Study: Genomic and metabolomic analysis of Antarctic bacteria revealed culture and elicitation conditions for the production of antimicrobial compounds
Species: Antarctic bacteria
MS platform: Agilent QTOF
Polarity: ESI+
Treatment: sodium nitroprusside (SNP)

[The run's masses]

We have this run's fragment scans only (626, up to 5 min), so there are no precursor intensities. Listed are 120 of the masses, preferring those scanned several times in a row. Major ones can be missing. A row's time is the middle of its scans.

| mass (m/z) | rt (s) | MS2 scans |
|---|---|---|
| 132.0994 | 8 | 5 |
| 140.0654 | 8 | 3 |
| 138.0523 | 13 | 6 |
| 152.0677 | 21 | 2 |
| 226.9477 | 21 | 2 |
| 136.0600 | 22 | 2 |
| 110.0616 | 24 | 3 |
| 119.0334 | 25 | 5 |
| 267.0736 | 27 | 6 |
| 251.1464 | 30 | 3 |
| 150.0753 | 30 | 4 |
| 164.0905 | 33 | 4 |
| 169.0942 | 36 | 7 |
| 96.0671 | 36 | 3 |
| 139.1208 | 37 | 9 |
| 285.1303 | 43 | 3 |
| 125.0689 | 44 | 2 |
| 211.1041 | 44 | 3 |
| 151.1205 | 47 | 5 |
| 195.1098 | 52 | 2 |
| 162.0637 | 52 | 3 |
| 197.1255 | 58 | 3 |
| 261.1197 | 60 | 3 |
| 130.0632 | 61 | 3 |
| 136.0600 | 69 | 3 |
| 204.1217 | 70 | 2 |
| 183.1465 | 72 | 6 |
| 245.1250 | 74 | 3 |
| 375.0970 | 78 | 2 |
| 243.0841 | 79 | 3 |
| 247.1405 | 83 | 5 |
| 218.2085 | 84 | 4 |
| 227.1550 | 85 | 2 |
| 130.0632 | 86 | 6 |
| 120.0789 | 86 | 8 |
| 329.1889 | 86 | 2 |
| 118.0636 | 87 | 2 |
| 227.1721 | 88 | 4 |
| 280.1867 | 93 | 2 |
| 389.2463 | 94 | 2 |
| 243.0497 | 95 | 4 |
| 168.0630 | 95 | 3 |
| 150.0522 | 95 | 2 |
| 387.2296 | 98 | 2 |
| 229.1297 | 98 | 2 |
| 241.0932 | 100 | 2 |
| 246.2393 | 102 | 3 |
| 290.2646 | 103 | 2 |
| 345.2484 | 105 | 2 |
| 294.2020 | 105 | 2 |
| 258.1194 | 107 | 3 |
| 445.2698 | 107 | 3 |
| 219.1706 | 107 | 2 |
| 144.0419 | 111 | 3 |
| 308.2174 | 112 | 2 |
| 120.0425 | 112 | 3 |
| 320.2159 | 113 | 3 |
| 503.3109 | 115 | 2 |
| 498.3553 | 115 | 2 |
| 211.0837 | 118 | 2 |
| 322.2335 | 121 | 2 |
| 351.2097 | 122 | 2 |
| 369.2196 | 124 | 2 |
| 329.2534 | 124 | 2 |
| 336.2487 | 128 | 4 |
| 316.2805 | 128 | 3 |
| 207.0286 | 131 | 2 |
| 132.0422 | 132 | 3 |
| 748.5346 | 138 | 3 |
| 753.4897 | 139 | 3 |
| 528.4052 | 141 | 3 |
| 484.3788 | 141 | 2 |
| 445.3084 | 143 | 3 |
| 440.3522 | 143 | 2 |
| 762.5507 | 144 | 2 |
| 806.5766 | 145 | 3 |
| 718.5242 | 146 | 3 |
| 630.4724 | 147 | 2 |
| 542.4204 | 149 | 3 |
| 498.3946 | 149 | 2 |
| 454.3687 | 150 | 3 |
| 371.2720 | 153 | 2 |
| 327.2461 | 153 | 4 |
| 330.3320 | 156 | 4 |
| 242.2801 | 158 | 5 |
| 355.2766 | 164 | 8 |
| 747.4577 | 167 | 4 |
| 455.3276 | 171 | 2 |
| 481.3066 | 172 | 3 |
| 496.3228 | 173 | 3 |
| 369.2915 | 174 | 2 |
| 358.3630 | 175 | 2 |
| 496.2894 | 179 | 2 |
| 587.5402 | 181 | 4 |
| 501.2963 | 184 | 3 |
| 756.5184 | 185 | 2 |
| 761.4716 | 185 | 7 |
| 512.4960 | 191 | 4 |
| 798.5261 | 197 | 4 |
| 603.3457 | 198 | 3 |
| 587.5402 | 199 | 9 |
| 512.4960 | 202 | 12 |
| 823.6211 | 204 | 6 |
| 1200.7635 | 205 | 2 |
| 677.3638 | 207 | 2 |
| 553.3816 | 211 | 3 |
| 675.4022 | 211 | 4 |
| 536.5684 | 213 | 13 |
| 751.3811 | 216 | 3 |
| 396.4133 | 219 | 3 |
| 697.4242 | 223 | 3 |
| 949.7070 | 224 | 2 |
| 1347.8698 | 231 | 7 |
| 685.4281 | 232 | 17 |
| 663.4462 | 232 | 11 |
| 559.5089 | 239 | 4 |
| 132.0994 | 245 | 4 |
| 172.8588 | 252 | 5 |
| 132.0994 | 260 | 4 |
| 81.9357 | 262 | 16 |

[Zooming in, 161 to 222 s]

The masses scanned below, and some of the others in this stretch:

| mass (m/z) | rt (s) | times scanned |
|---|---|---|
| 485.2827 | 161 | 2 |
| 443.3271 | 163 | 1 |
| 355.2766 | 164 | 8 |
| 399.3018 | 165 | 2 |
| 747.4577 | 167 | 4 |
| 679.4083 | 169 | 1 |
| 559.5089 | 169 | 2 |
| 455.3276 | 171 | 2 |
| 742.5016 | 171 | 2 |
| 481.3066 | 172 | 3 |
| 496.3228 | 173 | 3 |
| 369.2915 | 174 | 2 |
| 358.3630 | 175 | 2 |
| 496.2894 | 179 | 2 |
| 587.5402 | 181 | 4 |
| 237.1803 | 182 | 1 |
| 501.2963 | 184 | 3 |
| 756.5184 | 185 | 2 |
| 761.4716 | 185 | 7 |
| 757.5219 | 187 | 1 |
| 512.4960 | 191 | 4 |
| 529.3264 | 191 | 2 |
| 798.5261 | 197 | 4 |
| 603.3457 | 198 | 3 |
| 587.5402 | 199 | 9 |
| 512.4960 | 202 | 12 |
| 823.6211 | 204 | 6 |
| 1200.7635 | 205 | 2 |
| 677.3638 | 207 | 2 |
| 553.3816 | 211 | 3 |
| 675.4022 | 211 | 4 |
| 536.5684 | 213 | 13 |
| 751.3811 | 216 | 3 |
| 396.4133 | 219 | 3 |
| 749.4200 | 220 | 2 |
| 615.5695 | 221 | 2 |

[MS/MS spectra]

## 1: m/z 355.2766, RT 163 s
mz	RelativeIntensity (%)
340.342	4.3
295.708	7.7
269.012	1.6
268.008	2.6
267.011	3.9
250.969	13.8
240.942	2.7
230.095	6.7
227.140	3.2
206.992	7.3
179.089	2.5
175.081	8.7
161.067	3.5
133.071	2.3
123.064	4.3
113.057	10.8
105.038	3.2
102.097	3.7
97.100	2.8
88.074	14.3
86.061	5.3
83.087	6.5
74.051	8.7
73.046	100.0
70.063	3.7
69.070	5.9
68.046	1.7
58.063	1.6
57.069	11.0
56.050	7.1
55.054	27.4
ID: Likely siloxane background ion.

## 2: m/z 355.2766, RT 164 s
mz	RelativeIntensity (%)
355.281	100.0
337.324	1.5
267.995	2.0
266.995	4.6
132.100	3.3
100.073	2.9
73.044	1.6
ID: Likely siloxane background ion. This scan alone may not settle the call.

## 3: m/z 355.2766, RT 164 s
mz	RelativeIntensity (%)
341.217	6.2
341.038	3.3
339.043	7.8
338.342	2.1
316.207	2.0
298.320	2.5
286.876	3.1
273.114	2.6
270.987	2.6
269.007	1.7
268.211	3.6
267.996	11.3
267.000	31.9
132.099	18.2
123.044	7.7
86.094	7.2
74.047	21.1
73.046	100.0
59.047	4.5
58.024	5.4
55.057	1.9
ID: Likely siloxane background ion.

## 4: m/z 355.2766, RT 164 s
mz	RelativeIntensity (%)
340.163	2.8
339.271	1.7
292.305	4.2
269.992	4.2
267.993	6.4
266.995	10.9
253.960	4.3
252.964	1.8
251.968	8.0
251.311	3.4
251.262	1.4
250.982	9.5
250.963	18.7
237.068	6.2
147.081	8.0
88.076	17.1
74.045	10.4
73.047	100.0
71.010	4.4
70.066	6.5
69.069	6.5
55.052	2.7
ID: Likely siloxane background ion.

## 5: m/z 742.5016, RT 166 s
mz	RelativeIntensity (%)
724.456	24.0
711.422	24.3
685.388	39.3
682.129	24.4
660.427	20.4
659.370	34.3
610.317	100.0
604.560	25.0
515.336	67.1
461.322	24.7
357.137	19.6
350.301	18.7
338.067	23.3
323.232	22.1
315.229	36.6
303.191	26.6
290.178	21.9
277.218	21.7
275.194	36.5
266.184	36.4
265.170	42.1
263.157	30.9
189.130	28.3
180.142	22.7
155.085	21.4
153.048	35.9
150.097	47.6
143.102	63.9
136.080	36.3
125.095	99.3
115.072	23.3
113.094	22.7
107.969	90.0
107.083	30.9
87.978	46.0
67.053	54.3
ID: Ion formula probably C40H72NO11+. This scan alone may not settle the call. Much of the strong signal is not assigned to this ion.

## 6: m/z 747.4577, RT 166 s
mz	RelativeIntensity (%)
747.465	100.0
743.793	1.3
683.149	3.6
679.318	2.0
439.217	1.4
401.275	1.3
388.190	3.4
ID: Ion formula probably C40H68NaO11+. This scan alone may not settle the call.

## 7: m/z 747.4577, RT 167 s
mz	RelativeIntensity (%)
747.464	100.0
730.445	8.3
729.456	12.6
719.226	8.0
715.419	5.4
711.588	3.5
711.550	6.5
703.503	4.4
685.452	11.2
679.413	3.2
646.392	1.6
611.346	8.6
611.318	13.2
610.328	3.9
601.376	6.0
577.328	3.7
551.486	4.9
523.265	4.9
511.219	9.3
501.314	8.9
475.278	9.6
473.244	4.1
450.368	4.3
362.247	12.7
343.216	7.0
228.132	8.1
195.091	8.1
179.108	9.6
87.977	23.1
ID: Ion formula probably C40H68NaO11+. This scan alone may not settle the call.

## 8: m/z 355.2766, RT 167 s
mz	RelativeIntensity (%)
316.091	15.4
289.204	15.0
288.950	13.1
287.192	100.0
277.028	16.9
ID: Likely siloxane background ion. This scan alone may not settle the call.

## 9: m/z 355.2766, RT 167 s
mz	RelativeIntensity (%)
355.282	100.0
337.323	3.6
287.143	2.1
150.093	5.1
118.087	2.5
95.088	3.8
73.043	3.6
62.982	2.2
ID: Likely siloxane background ion. This scan alone may not settle the call.

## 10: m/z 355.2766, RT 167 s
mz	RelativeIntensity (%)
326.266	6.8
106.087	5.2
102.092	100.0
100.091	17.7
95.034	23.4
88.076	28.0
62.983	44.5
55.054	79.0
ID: Likely siloxane background ion. This scan alone may not settle the call.

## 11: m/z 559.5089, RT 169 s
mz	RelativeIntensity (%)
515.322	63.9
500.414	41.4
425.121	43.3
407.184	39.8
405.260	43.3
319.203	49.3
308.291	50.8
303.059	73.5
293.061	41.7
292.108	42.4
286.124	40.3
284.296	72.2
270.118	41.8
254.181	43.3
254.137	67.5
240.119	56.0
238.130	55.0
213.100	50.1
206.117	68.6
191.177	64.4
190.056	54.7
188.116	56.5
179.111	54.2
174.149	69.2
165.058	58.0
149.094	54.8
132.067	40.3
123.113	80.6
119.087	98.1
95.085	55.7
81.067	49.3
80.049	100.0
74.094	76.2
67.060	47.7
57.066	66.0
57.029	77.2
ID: Ion formula probably C34H68N2NaO2+. Another ion of the same compound would help confirm this.

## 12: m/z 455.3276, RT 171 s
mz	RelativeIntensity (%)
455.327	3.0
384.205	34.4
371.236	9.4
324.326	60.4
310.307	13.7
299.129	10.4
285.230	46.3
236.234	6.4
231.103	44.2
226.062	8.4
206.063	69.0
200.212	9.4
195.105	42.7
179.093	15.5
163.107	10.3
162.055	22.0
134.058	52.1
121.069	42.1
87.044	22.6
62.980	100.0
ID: Ion formula probably C24H48NaO6+. This scan alone may not settle the call. Much of the strong signal is not assigned to this ion.

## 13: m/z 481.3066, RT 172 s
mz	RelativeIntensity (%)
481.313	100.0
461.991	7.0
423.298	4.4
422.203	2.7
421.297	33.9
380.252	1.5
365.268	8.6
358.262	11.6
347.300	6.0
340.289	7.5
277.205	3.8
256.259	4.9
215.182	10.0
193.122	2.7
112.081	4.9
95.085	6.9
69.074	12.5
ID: Ion formula probably C25H46NaO7+. This scan alone may not settle the call.

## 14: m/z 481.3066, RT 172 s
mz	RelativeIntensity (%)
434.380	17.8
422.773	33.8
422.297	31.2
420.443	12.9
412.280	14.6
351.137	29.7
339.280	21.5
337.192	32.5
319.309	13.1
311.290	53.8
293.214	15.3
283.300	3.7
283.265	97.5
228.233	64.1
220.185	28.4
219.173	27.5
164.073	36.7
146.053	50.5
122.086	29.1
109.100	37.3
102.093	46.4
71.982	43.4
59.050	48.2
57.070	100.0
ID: Ion formula probably C25H46NaO7+. This scan alone may not settle the call.

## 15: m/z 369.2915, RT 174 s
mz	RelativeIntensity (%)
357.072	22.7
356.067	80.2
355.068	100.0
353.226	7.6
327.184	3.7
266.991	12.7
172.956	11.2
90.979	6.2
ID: Likely siloxane background ion.

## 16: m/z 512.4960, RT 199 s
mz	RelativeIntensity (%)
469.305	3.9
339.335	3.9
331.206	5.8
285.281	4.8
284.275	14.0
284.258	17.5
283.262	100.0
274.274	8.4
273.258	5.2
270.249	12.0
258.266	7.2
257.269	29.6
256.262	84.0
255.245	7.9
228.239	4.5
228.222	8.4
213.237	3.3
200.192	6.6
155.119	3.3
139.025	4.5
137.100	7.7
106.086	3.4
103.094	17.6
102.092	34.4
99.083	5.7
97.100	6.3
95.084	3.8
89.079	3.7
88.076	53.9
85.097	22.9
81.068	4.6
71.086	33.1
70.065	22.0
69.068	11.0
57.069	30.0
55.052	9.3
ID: Fragments: 283.262 C18H35O2+, 256.262 C16H34NO+. Composition C32H66NO3+; not identified further. Likely class: Fatty Acyls.

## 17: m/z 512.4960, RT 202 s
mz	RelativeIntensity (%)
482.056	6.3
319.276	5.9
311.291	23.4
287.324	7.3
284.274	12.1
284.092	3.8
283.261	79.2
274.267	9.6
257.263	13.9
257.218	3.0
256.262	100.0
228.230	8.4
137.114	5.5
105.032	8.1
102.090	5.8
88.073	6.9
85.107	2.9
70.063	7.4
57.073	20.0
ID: Composition C32H66NO3+; not identified further.

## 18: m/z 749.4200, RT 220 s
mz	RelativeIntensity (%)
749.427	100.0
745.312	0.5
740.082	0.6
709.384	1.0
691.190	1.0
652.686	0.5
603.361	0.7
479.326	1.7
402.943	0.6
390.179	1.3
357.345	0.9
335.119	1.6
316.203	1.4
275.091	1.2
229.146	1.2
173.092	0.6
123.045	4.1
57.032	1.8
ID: Losses from the precursor: C6H10O4 to 603.361. Fragments with one fitting formula: 57.032 C3H5O+.

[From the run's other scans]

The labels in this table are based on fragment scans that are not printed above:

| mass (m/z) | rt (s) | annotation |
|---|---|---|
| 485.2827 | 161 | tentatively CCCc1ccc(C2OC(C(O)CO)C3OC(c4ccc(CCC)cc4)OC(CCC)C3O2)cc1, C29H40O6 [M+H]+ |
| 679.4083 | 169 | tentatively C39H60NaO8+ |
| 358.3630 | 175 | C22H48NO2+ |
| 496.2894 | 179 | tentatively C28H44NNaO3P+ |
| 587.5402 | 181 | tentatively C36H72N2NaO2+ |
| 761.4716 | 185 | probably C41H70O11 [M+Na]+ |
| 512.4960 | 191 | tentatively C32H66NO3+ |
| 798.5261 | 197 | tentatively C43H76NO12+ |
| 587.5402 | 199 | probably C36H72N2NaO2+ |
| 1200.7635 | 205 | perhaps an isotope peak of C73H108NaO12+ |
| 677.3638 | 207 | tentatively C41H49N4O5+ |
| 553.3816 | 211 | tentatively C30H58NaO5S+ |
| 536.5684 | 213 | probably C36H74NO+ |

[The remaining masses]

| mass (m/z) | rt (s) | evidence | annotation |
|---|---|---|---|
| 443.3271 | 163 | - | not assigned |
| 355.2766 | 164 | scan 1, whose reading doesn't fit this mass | not assigned |
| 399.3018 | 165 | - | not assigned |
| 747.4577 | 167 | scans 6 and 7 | tentatively C40H68NaO11+ |
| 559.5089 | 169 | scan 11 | tentatively C34H68N2NaO2+ |
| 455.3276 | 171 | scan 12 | tentatively C24H48NaO6+ (the spectrum may be mixed) |
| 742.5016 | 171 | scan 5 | tentatively C40H72NO11+ (the spectrum may be mixed) |
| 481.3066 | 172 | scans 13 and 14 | tentatively C25H46NaO7+ |
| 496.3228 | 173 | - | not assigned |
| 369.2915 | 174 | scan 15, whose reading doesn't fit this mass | not assigned |
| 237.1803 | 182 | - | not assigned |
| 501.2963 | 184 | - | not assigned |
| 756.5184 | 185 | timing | probably [M+NH4]+ of the molecule that gives 761.4716 (C41H70O11) |
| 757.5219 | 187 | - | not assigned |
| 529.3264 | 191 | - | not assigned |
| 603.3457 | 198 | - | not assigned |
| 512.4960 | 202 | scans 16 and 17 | C32H66NO3+ |
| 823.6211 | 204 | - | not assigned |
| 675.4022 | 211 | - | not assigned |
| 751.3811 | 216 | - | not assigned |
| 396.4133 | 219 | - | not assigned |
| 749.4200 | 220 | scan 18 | not assigned |
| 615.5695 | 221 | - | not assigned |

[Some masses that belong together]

- At 185 s, 2 masses probably come from one molecule, C41H70O11: 761.4716 [M+Na]+ and 756.5184 [M+NH4]+.